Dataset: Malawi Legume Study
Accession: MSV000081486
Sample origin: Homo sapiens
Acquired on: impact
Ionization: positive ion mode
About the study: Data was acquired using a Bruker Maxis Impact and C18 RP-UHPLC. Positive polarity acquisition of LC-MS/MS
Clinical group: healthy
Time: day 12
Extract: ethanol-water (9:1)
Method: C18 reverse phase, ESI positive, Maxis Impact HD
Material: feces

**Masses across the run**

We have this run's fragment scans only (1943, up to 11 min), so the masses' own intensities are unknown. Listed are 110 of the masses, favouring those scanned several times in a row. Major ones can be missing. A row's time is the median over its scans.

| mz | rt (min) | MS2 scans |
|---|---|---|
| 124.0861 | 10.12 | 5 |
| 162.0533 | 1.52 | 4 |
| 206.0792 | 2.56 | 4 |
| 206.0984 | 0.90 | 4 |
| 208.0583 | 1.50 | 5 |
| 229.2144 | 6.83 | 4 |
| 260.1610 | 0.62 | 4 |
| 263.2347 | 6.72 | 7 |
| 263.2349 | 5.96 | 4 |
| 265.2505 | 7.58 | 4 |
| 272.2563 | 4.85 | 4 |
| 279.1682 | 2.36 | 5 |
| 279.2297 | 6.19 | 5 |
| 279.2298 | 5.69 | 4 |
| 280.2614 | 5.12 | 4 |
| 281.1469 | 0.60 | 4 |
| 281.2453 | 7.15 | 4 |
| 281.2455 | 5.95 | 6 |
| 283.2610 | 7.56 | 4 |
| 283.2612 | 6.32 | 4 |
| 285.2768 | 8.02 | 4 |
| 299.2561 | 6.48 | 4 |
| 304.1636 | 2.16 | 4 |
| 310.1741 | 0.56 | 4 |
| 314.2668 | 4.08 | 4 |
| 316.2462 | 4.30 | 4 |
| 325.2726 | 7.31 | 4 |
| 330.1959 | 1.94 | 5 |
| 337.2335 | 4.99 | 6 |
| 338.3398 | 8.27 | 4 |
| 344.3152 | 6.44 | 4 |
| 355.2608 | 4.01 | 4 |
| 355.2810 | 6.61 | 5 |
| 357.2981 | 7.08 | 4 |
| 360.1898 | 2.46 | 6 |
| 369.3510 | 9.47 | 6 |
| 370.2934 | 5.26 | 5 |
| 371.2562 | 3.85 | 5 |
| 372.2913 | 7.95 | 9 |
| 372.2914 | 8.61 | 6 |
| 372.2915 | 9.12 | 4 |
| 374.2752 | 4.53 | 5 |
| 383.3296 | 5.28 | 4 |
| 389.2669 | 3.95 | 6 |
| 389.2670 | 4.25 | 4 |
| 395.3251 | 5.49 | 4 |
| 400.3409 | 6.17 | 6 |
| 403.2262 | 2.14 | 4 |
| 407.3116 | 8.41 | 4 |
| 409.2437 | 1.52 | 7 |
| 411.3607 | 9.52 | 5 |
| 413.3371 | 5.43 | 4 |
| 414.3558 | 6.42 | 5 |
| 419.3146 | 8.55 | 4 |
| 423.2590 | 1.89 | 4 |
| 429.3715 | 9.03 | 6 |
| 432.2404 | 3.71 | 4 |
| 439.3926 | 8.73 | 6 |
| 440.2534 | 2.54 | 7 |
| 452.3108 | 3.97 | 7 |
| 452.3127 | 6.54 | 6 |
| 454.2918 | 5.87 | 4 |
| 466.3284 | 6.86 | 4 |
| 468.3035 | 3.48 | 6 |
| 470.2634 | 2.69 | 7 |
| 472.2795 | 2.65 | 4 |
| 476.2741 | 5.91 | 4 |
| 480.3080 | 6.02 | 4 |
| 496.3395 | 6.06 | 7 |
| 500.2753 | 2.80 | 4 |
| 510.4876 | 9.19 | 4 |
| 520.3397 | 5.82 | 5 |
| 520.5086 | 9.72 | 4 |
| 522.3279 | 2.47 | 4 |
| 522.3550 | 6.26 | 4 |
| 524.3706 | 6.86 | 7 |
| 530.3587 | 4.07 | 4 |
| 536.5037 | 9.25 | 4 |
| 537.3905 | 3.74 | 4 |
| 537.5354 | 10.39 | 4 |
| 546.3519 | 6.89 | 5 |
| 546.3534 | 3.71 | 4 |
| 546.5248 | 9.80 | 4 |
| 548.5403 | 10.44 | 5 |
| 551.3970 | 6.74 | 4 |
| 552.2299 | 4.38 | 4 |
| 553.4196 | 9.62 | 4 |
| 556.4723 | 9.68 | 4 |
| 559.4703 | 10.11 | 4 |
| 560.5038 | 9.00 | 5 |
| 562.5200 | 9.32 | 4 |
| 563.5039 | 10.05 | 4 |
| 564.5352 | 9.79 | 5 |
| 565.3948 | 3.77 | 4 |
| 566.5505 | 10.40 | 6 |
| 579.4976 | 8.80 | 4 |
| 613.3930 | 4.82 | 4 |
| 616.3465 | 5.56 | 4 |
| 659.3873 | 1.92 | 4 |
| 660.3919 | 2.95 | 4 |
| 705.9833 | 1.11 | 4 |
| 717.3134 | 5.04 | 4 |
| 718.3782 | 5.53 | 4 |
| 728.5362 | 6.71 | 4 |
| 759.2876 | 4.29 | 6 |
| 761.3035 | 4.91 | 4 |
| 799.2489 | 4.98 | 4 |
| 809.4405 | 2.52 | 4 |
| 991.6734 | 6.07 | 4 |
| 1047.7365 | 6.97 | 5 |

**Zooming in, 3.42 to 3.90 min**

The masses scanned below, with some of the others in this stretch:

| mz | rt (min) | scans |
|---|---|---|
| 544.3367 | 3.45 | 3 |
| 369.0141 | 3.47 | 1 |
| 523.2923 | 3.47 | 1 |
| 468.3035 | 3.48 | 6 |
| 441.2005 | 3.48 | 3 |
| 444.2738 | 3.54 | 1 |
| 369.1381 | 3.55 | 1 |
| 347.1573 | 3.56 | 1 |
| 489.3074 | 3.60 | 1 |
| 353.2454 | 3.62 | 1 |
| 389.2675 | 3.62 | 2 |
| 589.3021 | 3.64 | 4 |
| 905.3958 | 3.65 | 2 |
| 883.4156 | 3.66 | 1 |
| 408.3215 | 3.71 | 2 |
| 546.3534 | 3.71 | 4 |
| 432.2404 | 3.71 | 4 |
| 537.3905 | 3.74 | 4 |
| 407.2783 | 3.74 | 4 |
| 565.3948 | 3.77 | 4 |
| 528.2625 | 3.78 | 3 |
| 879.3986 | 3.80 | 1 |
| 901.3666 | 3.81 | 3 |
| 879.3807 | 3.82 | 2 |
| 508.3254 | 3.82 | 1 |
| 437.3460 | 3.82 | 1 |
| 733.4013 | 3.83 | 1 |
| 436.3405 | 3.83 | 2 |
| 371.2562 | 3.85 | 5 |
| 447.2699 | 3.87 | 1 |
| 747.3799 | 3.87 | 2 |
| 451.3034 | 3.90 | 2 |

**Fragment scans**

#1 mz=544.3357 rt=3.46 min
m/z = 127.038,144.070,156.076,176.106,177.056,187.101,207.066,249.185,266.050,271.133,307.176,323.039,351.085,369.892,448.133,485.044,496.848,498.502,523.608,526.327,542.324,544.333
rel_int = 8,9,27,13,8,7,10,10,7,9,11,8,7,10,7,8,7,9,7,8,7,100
Tentative composition C30H46N3O6+. A better scan would help confirm this.

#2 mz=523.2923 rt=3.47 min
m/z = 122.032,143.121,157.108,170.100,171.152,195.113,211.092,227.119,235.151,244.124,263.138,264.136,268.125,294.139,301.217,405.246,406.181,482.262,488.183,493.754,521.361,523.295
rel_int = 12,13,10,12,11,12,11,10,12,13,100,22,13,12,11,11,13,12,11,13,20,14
Tentative composition C29H39N4O5+. A better scan would help confirm this. Confidence 0.72.
Assigned peaks:
523.295 precursor
482.262 C27H36N3O5+ (loss of C2H3N)
301.217 C20H29O2+
263.138 C14H19N2O3+
235.151 C11H23O5+
227.119 C14H15N2O+
195.113 C10H15N2O2+
157.108 C6H13N4O+

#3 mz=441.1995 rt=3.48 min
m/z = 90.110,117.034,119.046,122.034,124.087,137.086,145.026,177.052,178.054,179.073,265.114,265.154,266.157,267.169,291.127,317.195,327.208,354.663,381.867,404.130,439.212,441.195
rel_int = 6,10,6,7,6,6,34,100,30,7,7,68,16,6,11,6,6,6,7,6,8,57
[M+H]+ of C24H28N2O6; best candidate, uncertain: Diferuloyl putrescine, COc1cc(C=CC(=O)NCCCCNC(=O)C=Cc2ccc(O)c(OC)c2)ccc1O. Confidence 0.55.
Structure candidates for C24H28N2O6 [M+H]+, most likely first:
Diferuloyl putrescine, COc1cc(C=CC(=O)NCCCCNC(=O)C=Cc2ccc(O)c(OC)c2)ccc1O: 55%
COc1cc(C=CC(=O)N(CCCCN)C(=O)C=Cc2ccc(O)c(OC)c2)ccc1O: 10%
COc1cc(C=CC(=O)NCCCCNC(=O)C=Cc2cccc(O)c2OC)ccc1O: 3%
other: 32%
Assigned peaks:
441.195 precursor
327.208 C20H27N2O2+
267.169 C14H23N2O3+
265.154 C14H21N2O3+
177.052 C5H9N2O5+
145.026 C9H5O2+
119.046 C3H7N2O3+
117.034 C8H5O+

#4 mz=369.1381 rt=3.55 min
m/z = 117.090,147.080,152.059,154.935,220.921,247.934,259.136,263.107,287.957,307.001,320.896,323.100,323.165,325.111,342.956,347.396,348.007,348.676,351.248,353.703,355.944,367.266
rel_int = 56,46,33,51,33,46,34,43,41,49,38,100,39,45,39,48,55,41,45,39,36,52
Tentative composition C18H22N2NaO5+. Another ion of the same compound would help confirm this. Some main peaks are unassigned, so the spectrum may be mixed.

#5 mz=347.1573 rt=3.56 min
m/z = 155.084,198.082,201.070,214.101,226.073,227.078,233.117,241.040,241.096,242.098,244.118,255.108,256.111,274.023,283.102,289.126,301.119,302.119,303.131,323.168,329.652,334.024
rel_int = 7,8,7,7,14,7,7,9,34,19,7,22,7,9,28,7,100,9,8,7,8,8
Ion C18H23N2O5+, likely [M+H]+ of C18H22N2O5; structure open. A better scan would help confirm this. Confidence 0.71.
Assigned peaks:
303.131 C16H19N2O4+ (loss of C2H4O)
301.119 C16H17N2O4+ (loss of C2H6O)
244.118 C11H18NO5+
241.096 C14H13N2O2+
233.117 C14H17O3+
201.070 C16H9+
155.084 C12H11+

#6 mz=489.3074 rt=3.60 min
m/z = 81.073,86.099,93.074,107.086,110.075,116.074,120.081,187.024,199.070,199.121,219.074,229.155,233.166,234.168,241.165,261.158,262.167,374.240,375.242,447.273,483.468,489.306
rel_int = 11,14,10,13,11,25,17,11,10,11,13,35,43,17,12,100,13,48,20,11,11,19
Tentative composition C26H41N4O5+. Confidence 0.56.
Assigned peaks:
489.306 precursor
374.240 C21H32N3O3+
261.158 C15H21N2O2+
241.165 C11H21N4O2+
233.166 C14H21N2O+
229.155 C11H21N2O3+
199.121 C13H15N2+
199.070 C8H11N2O4+
120.081 C8H10N+
107.086 C8H11+

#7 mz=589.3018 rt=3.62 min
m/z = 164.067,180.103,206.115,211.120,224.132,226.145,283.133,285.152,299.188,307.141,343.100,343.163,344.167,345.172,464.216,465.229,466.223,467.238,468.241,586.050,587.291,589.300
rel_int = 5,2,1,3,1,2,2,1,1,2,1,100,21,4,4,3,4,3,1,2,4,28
[M+H]+ of C33H40N4O6; best candidate, uncertain: C=CC1=C(C)C(CC2=NC(=Cc3[nH]c(CC4NC(=O)C(C)=C4CC)c(C)c3CCC(=O)O)C(CCC(=O)O)=C2C)NC1=O. Confidence 0.58. Likely class: Tetrapyrroles and derivatives.
Structure candidates for C33H40N4O6 [M+H]+, most likely first:
C=CC1=C(C)C(CC2=NC(=Cc3[nH]c(CC4NC(=O)C(C)=C4CC)c(C)c3CCC(=O)O)C(CCC(=O)O)=C2C)NC1=O: 58%
other: 42%

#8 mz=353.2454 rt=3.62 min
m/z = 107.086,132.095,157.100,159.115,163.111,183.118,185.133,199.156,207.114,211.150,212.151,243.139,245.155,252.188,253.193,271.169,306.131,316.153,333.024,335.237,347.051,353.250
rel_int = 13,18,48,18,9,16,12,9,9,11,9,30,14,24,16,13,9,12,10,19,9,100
Tentative composition C24H33O2+. Confidence 0.55.
Assigned peaks:
353.250 precursor
335.237 C24H31O+ (loss of H2O)
271.169 C18H23O2+ (loss of C6H10)
253.193 C19H25+
245.155 C16H21O2+
243.139 C16H19O2+
207.114 C16H15+
185.133 C14H17+
183.118 C14H15+
163.111 C11H15O+
159.115 C12H15+
157.100 C12H13+
107.086 C8H11+

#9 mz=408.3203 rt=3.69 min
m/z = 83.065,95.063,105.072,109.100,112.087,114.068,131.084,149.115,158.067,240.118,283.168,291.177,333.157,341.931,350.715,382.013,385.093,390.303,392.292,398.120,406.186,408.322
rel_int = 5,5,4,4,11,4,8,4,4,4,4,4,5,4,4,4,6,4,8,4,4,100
Tentative composition C23H42N3O3+. A better scan would help confirm this.

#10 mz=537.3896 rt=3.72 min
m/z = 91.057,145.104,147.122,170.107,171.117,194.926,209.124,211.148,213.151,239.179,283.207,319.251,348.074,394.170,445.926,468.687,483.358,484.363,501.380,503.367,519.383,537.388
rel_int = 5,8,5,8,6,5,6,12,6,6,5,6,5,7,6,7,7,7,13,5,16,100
The ion is C30H53N2O6+. A better scan would help confirm this.

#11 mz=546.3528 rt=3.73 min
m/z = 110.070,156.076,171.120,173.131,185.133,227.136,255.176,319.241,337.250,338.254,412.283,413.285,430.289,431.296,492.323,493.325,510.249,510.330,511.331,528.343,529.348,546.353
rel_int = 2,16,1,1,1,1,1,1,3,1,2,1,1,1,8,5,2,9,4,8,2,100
C30H47N3O6, [M+H]+: His-CA or an isomer (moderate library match). CC(CCC(=O)NC(Cc1c[nH]cn1)C(=O)O)C1CCC2C3C(O)CC4CC(O)CCC4(C)C3CC(O)C12C.
Assigned peaks:
546.353 precursor
528.343 C30H46N3O5+ (loss of H2O)
510.330 C30H44N3O4+ (loss of 2 H2O)
493.325 C27H45N2O6+ (loss of C3H3N)
492.323 C30H42N3O3+ (loss of 3 H2O)
319.241 C24H31+
255.176 C18H23O+
156.076 C6H10N3O2+
110.070 C5H8N3+

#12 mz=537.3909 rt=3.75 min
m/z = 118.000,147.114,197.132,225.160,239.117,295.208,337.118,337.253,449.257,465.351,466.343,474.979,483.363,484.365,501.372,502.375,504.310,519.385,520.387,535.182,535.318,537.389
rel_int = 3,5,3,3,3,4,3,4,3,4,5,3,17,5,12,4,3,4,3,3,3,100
[M+H]+ of C30H52N2O6; a weak lead is Lys-CA, CC(CCC(=O)NC(CCCCN)C(=O)O)C1CCC2C3C(O)CC4CC(O)CCC4(C)C3CC(O)C12C or something close to it. A better scan would help confirm this. Confidence 0.51.
Structure candidates for C30H52N2O6 [M+H]+, most likely first:
Lys-CA, CC(CCC(=O)NC(CCCCN)C(=O)O)C1CCC2C3C(O)CC4CC(O)CCC4(C)C3CC(O)C12C: 18%
other: 82%
Assigned peaks:
537.389 precursor
501.372 C30H49N2O4+ (loss of 2 H2O)
483.363 C28H51O6+ (loss of C2H2N2)
239.117 C15H15N2O+
197.132 C15H17+
147.114 C6H15N2O2+

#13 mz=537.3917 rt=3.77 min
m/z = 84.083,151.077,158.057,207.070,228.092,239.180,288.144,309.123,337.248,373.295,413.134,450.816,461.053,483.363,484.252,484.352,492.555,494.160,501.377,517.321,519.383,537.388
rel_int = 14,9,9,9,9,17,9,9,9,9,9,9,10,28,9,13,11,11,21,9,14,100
Tentative composition C30H53N2O6+. A better scan would help confirm this. Confidence 0.89.
Structure candidates for C30H52N2O6 [M+H]+, most likely first:
Lys-CA, CC(CCC(=O)NC(CCCCN)C(=O)O)C1CCC2C3C(O)CC4CC(O)CCC4(C)C3CC(O)C12C: 18%
other: 82%
Assigned peaks:
537.388 precursor
519.383 C30H51N2O5+ (loss of H2O)
483.363 C28H51O6+ (loss of C2H2N2)
373.295 C21H41O5+
337.248 C19H33N2O3+
288.144 C13H22NO6+
239.180 C18H23+
151.077 C9H11O2+

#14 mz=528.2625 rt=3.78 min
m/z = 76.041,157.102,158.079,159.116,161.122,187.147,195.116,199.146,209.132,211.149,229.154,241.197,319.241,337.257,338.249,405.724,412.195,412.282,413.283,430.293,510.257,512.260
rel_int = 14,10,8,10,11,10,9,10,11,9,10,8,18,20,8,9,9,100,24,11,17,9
Tentative composition C26H42NO8S+. Confidence 0.76. Likely class: Steroids and steroid derivatives. A better scan would help confirm this.
Assigned peaks:
430.293 C26H40NO4+ (loss of H2O4S)
241.197 C15H29S+
209.132 C16H17+
199.146 C15H19+
195.116 C15H15+
187.147 C14H19+
159.116 C12H15+

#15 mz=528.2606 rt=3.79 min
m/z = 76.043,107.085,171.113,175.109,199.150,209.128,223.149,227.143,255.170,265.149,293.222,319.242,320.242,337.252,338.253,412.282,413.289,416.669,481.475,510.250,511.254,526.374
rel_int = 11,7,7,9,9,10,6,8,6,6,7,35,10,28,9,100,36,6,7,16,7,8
Tentative composition C26H42NO8S+. Confidence 0.78. Likely class: Steroids and steroid derivatives.
Assigned peaks:
510.250 C26H40NO7S+ (loss of H2O)
413.289 C23H41O6+
293.222 C22H29+
227.143 C16H19O+
199.150 C12H23S+
175.109 C12H15O+
107.085 C8H11+

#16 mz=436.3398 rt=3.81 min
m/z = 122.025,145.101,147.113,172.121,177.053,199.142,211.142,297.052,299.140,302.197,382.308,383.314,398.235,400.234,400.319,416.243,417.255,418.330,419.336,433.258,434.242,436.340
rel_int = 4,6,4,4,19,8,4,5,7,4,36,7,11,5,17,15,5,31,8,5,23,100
Tentative composition C26H46NO4+. Confidence 0.83.
Structure candidates for C26H45NO4 [M+H]+, most likely first:
CC(N)C(=O)CCC(C)C1CCC2C3C(O)CC4CC(O)CCC4(C)C3CC(O)C12C: 15%
CNC(=O)CCCC(C)C1CCC2C3C(O)CC4CC(O)CCC4(C)C3CC(O)C12C: 5%
CCNC(=O)CCC(C)C1CCC2C3C(O)C(O)C4CC(O)CCC4(C)C3CCC12C: 4%
CC(CCC(=O)CCN)C1CCC2C3C(O)CC4CC(O)CCC4(C)C3CC(O)C12C: 3%
other: 73%
Assigned peaks:
436.340 precursor
418.330 C26H44NO3+ (loss of H2O)
400.319 C26H42NO2+ (loss of 2 H2O)
383.314 C23H43O4+ (loss of C3H3N)
382.308 C26H40NO+ (loss of 3 H2O)
177.053 C10H9O3+
145.101 C11H13+

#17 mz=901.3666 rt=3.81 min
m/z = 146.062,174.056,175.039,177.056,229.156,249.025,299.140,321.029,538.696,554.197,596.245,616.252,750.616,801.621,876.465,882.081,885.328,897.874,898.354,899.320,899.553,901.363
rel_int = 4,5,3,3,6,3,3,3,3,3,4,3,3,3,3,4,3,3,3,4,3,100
Tentative composition C48H54N4NaO12+. Another ion of the same compound would help confirm this. Confidence 0.69.
Assigned peaks:
901.363 precursor
885.328 C47H50N4NaO12+ (loss of CH4)
175.039 C10H7O3+
174.056 C10H8NO2+

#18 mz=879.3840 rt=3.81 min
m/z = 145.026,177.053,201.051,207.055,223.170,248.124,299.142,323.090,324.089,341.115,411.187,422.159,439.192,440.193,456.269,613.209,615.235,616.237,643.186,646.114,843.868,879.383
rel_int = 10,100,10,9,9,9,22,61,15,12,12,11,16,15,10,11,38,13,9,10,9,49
Tentative composition C48H55N4O12+. A better scan would help confirm this. Confidence 0.68.
Assigned peaks:
879.383 precursor
248.124 C9H18N3O5+
223.170 C14H23O2+
207.055 C13H7N2O+
201.051 C7H9N2O5+
177.053 C10H9O3+

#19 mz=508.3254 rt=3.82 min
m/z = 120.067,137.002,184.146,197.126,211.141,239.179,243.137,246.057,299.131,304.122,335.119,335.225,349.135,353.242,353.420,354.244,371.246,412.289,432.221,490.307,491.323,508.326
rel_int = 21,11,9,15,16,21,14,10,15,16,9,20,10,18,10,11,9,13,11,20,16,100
Tentative composition C28H46NO7+. A better scan would help confirm this.

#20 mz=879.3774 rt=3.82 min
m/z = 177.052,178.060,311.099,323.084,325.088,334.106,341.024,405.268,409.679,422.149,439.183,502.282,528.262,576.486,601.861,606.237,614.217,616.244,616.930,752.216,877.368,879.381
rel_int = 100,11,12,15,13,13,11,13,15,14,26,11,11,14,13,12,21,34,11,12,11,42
Tentative composition C48H55N4O12+. A better scan would help confirm this. Confidence 0.72.
Assigned peaks:
879.381 precursor
178.060 C8H8N3O2+
177.052 C5H9N2O5+

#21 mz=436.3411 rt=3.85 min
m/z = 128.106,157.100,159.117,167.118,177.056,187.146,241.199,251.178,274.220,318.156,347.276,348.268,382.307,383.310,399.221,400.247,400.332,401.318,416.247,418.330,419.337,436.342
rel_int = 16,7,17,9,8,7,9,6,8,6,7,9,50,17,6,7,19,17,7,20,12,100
Tentative composition C26H46NO4+. Confidence 0.59.
Structure candidates for C26H45NO4 [M+H]+, most likely first:
CNC(=O)CCCC(C)C1CCC2C3C(O)CC4CC(O)CCC4(C)C3CC(O)C12C: 14%
CCNC(=O)CCC(C)C1CCC2C3C(O)C(O)C4CC(O)CCC4(C)C3CCC12C: 8%
CCNC(=O)CCC(C)C1CCC2C3C(O)CC4CC(O)CCC4(C)C3CC(O)C12C: 5%
CC(N)C(=O)CCC(C)C1CCC2C3C(O)CC4CC(O)CCC4(C)C3CC(O)C12C: 5%
N-(3,12-Dihydroxycholan-24-yl)glycine, CC(CCCNCC(=O)O)C1CCC2C3CCC4CC(O)CCC4(C)C3CC(O)C12C: 4%
other: 64%
Assigned peaks:
436.342 precursor
418.330 C26H44NO3+ (loss of H2O)
382.307 C26H40NO+ (loss of 3 H2O)
348.268 C25H34N+
347.276 C26H35+
187.146 C14H19+
159.117 C12H15+
157.100 C12H13+
128.106 C7H14NO+

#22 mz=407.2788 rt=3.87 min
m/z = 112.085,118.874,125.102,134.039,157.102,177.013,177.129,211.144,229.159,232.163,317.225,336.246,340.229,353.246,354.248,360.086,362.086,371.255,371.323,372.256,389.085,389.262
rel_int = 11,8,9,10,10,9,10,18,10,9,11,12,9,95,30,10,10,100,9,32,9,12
Ion C24H39O5+, likely [M+H]+ of C24H38O5; structure open. Confidence 0.74. Likely class: Steroids and steroid derivatives.
Assigned peaks:
371.255 C24H35O3+ (loss of 2 H2O)
353.246 C24H33O2+ (loss of 3 H2O)
317.225 C24H29+
229.159 C16H21O+
177.129 C12H17O+
157.102 C12H13+

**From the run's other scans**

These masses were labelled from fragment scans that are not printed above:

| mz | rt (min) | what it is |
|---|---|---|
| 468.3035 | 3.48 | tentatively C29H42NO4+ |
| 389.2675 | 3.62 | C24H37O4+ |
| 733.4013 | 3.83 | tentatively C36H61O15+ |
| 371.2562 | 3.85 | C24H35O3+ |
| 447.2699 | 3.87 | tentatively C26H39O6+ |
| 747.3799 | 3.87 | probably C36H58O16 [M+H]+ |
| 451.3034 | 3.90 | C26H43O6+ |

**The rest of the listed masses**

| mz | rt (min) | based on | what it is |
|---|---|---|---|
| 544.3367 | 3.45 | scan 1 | tentatively C30H46N3O6+ |
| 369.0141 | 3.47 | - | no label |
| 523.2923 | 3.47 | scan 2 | tentatively C29H39N4O5+ |
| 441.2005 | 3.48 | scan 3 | tentatively Diferuloyl putrescine, C24H28N2O6 [M+H]+ |
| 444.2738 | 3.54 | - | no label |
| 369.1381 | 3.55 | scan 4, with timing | probably [M+Na]+ of the molecule that gives 347.1573 (C18H22N2O5) |
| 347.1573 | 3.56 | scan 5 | probably C18H22N2O5 [M+H]+ |
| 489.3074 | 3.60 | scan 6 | tentatively C26H41N4O5+ |
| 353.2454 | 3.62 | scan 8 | tentatively C24H33O2+ |
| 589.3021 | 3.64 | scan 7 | tentatively C=CC1=C(C)C(CC2=NC(=Cc3[nH]c(CC4NC(=O)C(C)=C4CC)c(C)c3CCC(=O)O)C(CCC(=O)O)=C2C)NC1=O, C33H40N4O6 [M+H]+ |
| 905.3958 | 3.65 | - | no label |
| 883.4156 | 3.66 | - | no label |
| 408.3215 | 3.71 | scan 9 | tentatively C23H42N3O3+ |
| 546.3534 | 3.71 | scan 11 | tentatively His-CA or an isomer, C30H47N3O6 [M+H]+ |
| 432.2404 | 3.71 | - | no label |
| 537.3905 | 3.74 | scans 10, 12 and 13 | tentatively Lys-CA or an isomer, C30H52N2O6 [M+H]+ |
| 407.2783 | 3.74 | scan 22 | probably C24H38O5 [M+H]+ |
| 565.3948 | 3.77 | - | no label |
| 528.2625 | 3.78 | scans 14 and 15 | tentatively C26H42NO8S+ |
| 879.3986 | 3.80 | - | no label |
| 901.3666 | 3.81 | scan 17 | tentatively C48H54N4NaO12+ |
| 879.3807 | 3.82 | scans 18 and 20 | tentatively C48H55N4O12+ |
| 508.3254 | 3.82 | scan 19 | tentatively C28H46NO7+ |
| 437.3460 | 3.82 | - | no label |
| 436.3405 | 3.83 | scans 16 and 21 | tentatively C26H46NO4+ |

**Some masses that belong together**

- At 3.56 min, 2 masses probably come from one molecule, C18H22N2O5: 347.1573 [M+H]+ and 369.1381 [M+Na]+.